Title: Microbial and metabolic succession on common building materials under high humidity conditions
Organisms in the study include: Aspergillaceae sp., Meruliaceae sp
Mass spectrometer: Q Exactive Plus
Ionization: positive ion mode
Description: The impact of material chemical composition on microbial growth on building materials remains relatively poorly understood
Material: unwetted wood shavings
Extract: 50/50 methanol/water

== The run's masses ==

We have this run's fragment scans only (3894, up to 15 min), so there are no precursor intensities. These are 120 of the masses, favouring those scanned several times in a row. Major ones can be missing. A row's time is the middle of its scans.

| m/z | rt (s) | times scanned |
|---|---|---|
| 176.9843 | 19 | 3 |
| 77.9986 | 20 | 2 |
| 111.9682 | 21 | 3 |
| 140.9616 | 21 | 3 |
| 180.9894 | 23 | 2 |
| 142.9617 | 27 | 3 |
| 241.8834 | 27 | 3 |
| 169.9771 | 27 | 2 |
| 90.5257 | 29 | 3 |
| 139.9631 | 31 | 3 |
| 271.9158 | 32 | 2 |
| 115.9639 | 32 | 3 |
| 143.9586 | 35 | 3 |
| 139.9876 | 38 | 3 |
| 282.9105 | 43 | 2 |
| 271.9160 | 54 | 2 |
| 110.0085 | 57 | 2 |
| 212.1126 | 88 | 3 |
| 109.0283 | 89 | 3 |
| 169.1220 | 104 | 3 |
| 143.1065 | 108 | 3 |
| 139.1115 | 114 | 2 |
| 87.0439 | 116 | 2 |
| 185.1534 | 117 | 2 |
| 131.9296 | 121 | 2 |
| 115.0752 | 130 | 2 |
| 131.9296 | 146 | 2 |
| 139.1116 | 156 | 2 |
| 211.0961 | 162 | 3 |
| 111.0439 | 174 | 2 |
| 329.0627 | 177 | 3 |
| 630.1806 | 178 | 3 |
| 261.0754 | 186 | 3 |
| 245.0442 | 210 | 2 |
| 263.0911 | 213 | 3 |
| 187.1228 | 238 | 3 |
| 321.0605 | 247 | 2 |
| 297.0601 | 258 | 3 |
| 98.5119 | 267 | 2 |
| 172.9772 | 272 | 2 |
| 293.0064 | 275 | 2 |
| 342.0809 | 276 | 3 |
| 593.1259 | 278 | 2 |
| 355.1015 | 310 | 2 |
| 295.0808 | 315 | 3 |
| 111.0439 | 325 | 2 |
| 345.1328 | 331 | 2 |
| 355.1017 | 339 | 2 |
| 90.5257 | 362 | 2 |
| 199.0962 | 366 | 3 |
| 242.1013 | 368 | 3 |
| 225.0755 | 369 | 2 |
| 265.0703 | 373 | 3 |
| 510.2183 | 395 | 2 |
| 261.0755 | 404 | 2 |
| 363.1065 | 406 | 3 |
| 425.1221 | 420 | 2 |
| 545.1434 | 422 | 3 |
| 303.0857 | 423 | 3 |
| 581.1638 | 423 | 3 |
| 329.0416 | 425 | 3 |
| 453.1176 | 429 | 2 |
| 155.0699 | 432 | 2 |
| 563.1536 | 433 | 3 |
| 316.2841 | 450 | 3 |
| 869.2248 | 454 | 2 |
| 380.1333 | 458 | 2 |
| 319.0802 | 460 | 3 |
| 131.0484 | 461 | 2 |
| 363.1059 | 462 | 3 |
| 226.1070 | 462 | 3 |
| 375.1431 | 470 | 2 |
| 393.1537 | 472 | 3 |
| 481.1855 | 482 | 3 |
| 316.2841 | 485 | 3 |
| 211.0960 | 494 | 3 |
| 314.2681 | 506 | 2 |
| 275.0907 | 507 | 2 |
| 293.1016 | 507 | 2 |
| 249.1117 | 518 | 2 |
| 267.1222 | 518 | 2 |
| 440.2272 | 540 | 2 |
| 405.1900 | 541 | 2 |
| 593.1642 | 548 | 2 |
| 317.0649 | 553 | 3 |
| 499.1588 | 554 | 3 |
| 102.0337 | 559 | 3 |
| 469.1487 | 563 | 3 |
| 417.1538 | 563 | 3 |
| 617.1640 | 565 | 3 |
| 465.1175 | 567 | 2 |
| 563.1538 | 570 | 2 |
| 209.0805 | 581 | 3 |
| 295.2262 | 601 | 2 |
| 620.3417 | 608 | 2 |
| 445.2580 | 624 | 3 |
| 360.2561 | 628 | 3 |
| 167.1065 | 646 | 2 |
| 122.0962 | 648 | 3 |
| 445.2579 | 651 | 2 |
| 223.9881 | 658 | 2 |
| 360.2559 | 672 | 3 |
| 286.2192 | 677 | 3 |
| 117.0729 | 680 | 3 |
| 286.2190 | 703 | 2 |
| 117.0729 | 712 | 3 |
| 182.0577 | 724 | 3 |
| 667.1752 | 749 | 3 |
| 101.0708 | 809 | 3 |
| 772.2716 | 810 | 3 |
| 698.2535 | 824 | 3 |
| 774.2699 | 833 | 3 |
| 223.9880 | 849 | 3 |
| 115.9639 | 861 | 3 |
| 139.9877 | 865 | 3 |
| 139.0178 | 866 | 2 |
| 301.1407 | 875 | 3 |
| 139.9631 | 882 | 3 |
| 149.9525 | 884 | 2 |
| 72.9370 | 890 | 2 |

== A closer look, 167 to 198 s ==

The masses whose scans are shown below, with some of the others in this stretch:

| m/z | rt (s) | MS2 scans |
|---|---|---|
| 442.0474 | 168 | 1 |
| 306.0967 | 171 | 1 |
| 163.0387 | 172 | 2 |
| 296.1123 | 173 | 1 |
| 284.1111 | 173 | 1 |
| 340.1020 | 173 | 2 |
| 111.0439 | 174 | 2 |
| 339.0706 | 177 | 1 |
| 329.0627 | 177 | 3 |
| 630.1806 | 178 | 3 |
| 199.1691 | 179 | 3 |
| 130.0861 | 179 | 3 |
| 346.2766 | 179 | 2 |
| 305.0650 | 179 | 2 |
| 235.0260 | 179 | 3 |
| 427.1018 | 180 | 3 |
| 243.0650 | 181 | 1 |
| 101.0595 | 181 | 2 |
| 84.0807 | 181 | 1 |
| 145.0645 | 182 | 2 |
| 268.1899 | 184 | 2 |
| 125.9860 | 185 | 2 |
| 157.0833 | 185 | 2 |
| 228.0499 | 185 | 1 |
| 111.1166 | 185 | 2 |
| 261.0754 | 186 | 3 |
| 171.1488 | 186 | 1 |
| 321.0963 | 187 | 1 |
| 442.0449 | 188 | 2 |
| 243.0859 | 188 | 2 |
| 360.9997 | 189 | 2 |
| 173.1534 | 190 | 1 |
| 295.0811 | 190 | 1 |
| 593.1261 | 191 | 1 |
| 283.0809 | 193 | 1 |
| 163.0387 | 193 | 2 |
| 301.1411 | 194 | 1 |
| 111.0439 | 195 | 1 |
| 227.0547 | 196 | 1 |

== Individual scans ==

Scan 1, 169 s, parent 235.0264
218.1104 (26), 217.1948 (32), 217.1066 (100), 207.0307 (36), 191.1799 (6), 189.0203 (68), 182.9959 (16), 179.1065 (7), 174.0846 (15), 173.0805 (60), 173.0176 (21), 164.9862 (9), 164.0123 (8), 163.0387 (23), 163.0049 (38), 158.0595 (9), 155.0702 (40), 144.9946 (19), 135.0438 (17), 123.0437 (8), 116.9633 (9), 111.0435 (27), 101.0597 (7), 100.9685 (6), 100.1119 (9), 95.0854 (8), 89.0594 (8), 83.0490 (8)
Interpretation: Neutral losses: CO to 207.0307, CH2O2 to 189.0203, SO3 to 155.0702. Small ions: 155.0702 C8H11O3+, 123.0437 C7H7O2+, 101.0597 C5H9O2+, 95.0854 C7H11+, 89.0594 C4H9O2+, 83.0490 C5H7O+.

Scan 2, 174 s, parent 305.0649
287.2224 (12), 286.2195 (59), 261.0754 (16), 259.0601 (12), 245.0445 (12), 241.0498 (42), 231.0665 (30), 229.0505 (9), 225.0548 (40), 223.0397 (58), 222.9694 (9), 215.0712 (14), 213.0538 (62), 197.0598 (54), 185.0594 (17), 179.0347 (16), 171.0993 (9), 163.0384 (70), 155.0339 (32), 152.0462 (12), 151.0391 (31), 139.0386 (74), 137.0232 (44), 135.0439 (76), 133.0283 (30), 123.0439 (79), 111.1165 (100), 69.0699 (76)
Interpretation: Ion C15H13O7+, likely [M+H]+ of C15H12O7; structure open. Confidence 0.82.
Assigned peaks: 123.0439: C7H7O2+; 133.0283: C8H5O2+; 135.0439: C8H7O2+; 137.0232: C7H5O3+; 139.0386: C7H7O3+; 151.0391: C8H7O3+; 152.0462: C8H8O3+•; 155.0339: C7H7O4+; 163.0384: C9H7O3+; 185.0594: C12H9O2+; 197.0598: C13H9O2+; 213.0538: C13H9O3+ loss of C2H4O4; 225.0548: C14H9O3+ loss of CH4O4; 241.0498: C14H9O4+ loss of CH2O2 + H2O; 245.0445: C13H9O5+ loss of C2H4O2; 259.0601: C14H11O5+ loss of CH2O2; 261.0754: C14H13O5+ loss of CO2

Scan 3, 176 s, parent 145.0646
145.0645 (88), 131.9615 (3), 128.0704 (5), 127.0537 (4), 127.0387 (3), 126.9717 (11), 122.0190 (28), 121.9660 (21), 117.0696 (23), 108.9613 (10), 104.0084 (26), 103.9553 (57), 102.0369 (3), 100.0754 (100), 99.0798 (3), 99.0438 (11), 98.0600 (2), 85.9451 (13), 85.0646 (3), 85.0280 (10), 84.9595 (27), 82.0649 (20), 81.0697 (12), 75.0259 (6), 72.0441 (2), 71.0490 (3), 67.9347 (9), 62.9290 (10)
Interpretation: Best ion formula, uncertain: C10H9O+. This spectrum alone may not be enough to confirm it. Much of the strong signal is not assigned to this ion.

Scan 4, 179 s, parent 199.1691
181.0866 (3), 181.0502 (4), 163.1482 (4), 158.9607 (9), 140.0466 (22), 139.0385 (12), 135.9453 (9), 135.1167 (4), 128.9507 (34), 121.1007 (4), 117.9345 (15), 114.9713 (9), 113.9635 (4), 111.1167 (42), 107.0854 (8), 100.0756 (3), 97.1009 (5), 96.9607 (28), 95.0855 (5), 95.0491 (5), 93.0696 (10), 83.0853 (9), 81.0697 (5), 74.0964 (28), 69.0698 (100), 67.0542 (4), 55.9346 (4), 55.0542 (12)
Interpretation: Ion C12H23O2+, likely [M+H]+ of C12H22O2; structure open. Confidence 0.86.
Assigned peaks: 55.0542: C4H7+; 67.0542: C5H7+; 69.0698: C5H9+; 81.0697: C6H9+; 83.0853: C6H11+; 93.0696: C7H9+; 95.0491: C6H7O+; 95.0855: C7H11+; 97.1009: C7H13+; 107.0854: C8H11+; 111.1167: C8H15+ loss of C4H8O2; 135.1167: C10H15+; 163.1482: C12H19+ loss of 2 H2O

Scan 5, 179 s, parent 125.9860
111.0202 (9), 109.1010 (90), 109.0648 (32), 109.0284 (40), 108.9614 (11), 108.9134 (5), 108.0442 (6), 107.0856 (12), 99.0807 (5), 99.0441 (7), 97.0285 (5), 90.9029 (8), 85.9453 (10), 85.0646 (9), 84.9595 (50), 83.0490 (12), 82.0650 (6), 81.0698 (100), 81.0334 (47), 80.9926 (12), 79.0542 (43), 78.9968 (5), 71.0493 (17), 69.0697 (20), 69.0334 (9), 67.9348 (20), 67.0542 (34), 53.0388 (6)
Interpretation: Not annotated.

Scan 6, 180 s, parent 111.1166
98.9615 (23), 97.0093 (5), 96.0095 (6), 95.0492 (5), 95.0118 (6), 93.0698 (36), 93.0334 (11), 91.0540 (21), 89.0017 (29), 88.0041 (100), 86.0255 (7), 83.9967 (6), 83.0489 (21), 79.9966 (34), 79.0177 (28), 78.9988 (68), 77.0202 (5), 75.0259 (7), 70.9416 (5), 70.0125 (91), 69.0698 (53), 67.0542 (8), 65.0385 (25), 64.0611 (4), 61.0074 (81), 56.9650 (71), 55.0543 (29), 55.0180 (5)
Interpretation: The ion is C8H15+. May be an in-source fragment. Much of the strong signal is not assigned to this ion.

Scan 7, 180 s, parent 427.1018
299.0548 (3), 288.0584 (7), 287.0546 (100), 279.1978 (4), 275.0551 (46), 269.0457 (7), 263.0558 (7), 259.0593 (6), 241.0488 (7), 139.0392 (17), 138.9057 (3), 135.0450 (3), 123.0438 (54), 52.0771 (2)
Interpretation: Ion C22H19O9+, likely [M+H]+ of C22H18O9; structure open. Confidence 0.73.
Assigned peaks: 123.0438: C7H7O2+; 139.0392: C7H7O3+; 241.0488: C14H9O4+; 259.0593: C14H11O5+; 263.0558: C13H11O6+; 275.0551: C14H11O6+; 287.0546: C15H11O6+

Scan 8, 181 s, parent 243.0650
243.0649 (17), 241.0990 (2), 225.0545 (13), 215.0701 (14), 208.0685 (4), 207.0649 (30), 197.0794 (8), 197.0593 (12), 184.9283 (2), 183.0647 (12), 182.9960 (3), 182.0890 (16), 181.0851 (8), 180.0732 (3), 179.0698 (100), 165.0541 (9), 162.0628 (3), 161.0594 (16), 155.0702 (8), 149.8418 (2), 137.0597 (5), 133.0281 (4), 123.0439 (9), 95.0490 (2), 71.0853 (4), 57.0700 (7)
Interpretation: Ion C14H11O4+, likely [M+H]+ of C14H10O4; structure open.

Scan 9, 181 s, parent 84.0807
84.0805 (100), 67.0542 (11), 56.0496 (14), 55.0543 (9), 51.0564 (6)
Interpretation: Ion C5H10N+, likely [M+H]+ of C5H9N; structure open. Confidence 0.82.
Assigned peaks: 55.0543: C4H7+ loss of CH3N; 56.0496: C3H6N+ loss of C2H4; 67.0542: C5H7+ loss of NH3; 84.0805: precursor
Candidates for C5H9N [M+H]+, with the chance of each: 2-ethylidenecyclopropan-1-amine, CC=C1CC1N 15%; 1,2,3,6-Tetrahydropyridine, C1=CCNCC1 12%; 5-methyl-1-azaspiro[2.2]pentane, CC1CC12CN2 12%; other 61%

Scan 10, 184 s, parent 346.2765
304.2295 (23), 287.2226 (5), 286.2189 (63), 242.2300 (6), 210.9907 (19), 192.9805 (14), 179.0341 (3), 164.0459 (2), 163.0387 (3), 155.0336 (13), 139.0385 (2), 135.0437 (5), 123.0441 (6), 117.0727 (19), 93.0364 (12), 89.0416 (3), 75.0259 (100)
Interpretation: Neutral losses: C3H6 to 304.2295. Small ions: 123.0441 C7H7O2+. Candidate ion formulas, none certain: C19H40NO2S+ 0.16.

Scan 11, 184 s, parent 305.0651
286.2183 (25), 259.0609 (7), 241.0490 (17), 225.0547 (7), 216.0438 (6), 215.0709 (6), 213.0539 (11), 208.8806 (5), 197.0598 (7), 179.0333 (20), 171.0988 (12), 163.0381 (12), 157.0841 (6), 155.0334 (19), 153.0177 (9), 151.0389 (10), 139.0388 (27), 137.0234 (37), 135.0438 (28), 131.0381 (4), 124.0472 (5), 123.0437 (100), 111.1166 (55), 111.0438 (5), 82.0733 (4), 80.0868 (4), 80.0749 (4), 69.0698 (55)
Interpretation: Ion C15H13O7+, likely [M+H]+ of C15H12O7; structure open. Confidence 0.82.
Assigned peaks: 111.0438: C6H7O2+; 123.0437: C7H7O2+; 135.0438: C8H7O2+; 137.0234: C7H5O3+; 139.0388: C7H7O3+; 151.0389: C8H7O3+; 153.0177: C7H5O4+; 155.0334: C7H7O4+; 163.0381: C9H7O3+; 179.0333: C9H7O4+; 197.0598: C13H9O2+; 213.0539: C13H9O3+ loss of C2H4O4; 215.0709: C13H11O3+ loss of C2H2O4; 225.0547: C14H9O3+ loss of CH4O4; 241.0490: C14H9O4+ loss of CH2O2 + H2O

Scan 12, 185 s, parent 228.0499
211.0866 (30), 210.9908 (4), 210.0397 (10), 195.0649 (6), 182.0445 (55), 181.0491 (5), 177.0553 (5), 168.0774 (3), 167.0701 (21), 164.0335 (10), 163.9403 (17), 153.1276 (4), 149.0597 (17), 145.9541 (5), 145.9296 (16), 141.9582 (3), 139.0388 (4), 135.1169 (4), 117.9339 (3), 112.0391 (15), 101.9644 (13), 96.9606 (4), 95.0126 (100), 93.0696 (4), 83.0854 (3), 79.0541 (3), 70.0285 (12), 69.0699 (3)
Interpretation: Ion C9H10NO6+, likely [M+H]+ of C9H9NO6; structure open. Confidence 0.96.
Assigned peaks: 70.0285: C3H4NO+; 93.0696: C7H9+; 95.0126: C5H3O2+; 112.0391: C5H6NO2+; 164.0335: C8H6NO3+ loss of CH2O2 + H2O; 182.0445: C8H8NO4+ loss of CH2O2; 210.0397: C9H8NO5+ loss of H2O
Candidates for C9H9NO6 [M+H]+, with the chance of each: 2-(furan-2-carbonylamino)butanedioic acid, O=C(O)CC(NC(=O)c1ccco1)C(=O)O (in silico) 17%; other 83%

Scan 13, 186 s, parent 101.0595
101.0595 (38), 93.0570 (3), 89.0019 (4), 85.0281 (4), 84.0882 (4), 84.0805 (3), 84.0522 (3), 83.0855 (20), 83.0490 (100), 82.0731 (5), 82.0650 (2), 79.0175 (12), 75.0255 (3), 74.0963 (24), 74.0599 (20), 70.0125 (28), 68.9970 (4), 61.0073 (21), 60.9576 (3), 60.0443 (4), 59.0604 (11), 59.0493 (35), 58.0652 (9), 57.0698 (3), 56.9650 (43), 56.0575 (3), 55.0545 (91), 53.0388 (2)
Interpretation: The ion is C5H9O2+. May be an in-source fragment. Confidence 1.00.
Assigned peaks: 55.0545: C4H7+ loss of CH2O2; 59.0493: C3H7O+ loss of C2H2O; 83.0490: C5H7O+ loss of H2O; 101.0595: precursor

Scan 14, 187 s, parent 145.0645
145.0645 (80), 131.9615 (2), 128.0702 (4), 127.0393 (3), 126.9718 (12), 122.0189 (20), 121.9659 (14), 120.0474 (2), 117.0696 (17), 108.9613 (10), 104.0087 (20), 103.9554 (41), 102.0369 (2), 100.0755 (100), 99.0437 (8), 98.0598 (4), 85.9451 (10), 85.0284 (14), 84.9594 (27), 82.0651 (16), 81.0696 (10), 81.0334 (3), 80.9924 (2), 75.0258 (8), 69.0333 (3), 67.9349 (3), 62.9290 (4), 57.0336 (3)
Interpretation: Best ion formula, uncertain: C10H9O+. This spectrum alone may not be enough to confirm it. Much of the strong signal is not assigned to this ion.

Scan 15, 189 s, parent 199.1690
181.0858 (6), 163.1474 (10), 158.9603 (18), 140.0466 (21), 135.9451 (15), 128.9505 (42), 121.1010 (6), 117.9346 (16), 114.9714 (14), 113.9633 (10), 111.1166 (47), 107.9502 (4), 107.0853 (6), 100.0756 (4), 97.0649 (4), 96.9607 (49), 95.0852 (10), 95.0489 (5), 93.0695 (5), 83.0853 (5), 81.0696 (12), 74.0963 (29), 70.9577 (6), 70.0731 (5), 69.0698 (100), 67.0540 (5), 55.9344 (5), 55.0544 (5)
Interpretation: Ion C12H23O2+, likely [M+H]+ of C12H22O2; structure open. Much of the strong signal is not assigned to this ion.

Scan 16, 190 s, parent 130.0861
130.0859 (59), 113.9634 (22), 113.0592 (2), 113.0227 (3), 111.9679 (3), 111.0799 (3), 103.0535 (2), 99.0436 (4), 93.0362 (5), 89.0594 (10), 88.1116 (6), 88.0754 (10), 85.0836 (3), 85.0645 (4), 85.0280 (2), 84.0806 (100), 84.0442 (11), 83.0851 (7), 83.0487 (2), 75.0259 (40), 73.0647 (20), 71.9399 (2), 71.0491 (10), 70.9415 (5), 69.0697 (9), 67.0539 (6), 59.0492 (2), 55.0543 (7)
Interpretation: Ion C6H12NO2+, likely [M+H]+ of C6H11NO2; structure open. Confidence 0.98.
Assigned peaks: 55.0543: C4H7+ loss of C2H5NO2; 67.0539: C5H7+ loss of CH5NO2; 69.0697: C5H9+ loss of CH3NO2; 71.0491: C4H7O+ loss of C2H5NO; 73.0647: C4H9O+ loss of C2H3NO; 84.0442: C4H6NO+ loss of C2H6O; 84.0806: C5H10N+ loss of CH2O2; 85.0645: C5H9O+ loss of CH3NO; 88.0754: C4H10NO+ loss of C2H2O; 89.0594: C4H9O2+ loss of C2H3N; 99.0436: C5H7O2+ loss of CH5N; 130.0859: precursor

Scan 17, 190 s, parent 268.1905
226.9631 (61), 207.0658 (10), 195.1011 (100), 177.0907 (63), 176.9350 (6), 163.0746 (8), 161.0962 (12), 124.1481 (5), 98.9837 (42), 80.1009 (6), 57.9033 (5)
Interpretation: The ion is C15H26NO3+. Much of the strong signal is not assigned to this ion.

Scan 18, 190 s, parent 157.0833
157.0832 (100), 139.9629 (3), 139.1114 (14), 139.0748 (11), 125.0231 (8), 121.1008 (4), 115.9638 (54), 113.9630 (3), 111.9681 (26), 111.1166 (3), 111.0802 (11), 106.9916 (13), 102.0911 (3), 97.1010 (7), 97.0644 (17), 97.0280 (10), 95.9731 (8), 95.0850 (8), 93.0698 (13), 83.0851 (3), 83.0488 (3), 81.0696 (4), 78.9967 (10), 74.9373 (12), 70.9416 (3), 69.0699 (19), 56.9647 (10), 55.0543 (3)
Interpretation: Best ion formula, uncertain: C6H14NaO3+. A better scan would help confirm this. Much of the strong signal is not assigned to this ion.

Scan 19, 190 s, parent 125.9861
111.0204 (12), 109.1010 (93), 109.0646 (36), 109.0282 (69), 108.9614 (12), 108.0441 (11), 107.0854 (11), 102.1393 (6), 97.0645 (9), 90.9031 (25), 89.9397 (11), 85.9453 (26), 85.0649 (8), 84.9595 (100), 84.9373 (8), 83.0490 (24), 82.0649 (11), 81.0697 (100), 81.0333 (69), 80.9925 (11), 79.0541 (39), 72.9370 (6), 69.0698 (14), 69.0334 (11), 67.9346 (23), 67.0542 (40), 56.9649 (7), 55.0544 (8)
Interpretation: No annotation.

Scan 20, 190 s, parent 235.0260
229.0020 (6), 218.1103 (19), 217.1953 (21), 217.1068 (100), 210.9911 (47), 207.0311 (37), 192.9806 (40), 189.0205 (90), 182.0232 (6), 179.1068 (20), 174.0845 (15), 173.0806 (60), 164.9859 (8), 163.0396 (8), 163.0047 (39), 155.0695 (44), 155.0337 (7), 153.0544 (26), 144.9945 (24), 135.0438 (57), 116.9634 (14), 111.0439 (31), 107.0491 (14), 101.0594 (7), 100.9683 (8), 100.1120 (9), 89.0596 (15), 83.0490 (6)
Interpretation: Neutral losses: CO to 207.0311, CH2O2 to 189.0205, SO3 to 155.0695. Small ions: 155.0337 C7H7O4+, 153.0544 C8H9O3+, 111.0439 C6H7O2+, 107.0491 C7H7O+, 101.0594 C5H9O2+, 89.0596 C4H9O2+, 83.0490 C5H7O+.

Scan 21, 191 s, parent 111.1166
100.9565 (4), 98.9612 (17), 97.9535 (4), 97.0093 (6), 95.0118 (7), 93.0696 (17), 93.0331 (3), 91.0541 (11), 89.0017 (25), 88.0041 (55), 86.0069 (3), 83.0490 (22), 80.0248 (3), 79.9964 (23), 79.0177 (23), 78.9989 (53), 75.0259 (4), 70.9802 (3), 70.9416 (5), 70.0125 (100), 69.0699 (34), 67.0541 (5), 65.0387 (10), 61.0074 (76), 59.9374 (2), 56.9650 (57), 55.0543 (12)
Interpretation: Best ion formula, uncertain: C8H15+. May be an in-source fragment. Much of the strong signal is not assigned to this ion.

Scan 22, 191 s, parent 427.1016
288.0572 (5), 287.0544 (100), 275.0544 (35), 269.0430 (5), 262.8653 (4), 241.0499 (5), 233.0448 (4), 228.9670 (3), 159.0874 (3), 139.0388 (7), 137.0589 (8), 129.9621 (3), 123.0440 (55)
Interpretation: Ion C22H19O9+, likely [M+H]+ of C22H18O9; structure open. Confidence 0.73.
Assigned peaks: 123.0440: C7H7O2+; 137.0589: C8H9O2+; 139.0388: C7H7O3+; 233.0448: C12H9O5+; 241.0499: C14H9O4+; 269.0430: C15H9O5+; 275.0544: C14H11O6+; 287.0544: C15H11O6+

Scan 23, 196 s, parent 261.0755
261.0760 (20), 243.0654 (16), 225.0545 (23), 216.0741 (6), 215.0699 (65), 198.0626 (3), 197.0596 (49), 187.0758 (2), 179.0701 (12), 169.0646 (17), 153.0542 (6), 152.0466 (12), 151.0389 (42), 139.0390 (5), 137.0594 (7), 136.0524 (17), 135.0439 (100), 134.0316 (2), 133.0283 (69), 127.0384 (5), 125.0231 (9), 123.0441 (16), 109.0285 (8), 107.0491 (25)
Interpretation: The ion is C14H13O5+. Confidence 1.00.
Assigned peaks: 107.0491: C7H7O+; 109.0285: C6H5O2+; 123.0441: C7H7O2+; 125.0231: C6H5O3+; 127.0384: C6H7O3+; 133.0283: C8H5O2+; 135.0439: C8H7O2+; 136.0524: C8H8O2+•; 137.0594: C8H9O2+; 139.0390: C7H7O3+; 151.0389: C8H7O3+; 152.0466: C8H8O3+•; 153.0542: C8H9O3+; 169.0646: C12H9O+ loss of C2H4O4; 179.0701: C10H11O3+ loss of C4H2O2; 197.0596: C13H9O2+ loss of CH2O2 + H2O; 215.0699: C13H11O3+ loss of CH2O2; 225.0545: C14H9O3+ loss of 2 H2O; 243.0654: C14H11O4+ loss of H2O; 261.0760: precursor

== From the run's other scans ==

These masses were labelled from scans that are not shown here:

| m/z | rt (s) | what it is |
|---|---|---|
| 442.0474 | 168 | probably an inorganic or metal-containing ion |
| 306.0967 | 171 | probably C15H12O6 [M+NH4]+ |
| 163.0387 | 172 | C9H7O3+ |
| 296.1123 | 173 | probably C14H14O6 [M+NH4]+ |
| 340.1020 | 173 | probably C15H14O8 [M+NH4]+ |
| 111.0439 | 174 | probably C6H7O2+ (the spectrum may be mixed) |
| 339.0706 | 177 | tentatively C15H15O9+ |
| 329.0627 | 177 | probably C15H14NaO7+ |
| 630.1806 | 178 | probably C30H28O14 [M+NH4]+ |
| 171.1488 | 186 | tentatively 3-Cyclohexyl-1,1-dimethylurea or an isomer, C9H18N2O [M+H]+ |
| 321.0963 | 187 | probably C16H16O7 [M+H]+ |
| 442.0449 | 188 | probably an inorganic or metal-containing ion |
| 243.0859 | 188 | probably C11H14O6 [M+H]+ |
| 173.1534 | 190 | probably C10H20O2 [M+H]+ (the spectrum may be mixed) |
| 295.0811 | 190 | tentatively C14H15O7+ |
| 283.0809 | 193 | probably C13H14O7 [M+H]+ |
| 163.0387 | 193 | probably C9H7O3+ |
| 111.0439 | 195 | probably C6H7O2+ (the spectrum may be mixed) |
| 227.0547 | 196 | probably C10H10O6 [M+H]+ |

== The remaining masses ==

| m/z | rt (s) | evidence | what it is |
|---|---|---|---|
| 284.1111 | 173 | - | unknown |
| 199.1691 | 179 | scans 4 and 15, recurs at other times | probably C12H22O2 [M+H]+ (perhaps background, or a peak's tail) |
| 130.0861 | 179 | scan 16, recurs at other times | probably C6H11NO2 [M+H]+ (perhaps background, or a peak's tail) |
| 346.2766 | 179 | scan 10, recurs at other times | unknown (perhaps background, or a peak's tail) |
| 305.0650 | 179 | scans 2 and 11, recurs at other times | probably C15H12O7 [M+H]+ (perhaps background, or a peak's tail) |
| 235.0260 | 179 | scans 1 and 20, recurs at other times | unknown (perhaps background, or a peak's tail) |
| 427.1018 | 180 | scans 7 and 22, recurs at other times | probably C22H18O9 [M+H]+ (perhaps background, or a peak's tail) |
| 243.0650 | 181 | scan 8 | probably C14H10O4 [M+H]+ |
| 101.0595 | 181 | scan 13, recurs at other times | C5H9O2+ (perhaps background, or a peak's tail) |
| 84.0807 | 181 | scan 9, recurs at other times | probably C5H9N [M+H]+ (perhaps background, or a peak's tail) |
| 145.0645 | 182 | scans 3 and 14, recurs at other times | tentatively C10H9O+ (the spectrum may be mixed) (perhaps background, or a peak's tail) |
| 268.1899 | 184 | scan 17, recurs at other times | probably C15H26NO3+ (the spectrum may be mixed) (perhaps background, or a peak's tail) |
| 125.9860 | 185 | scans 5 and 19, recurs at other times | unknown (perhaps background, or a peak's tail) |
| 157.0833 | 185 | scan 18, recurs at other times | tentatively C6H14NaO3+ (the spectrum may be mixed) (perhaps background, or a peak's tail) |
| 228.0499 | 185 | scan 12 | probably C9H9NO6 [M+H]+ |
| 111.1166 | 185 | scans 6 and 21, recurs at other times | probably C8H15+ (the spectrum may be mixed) (perhaps background, or a peak's tail) |
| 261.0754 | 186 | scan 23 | C14H13O5+ |
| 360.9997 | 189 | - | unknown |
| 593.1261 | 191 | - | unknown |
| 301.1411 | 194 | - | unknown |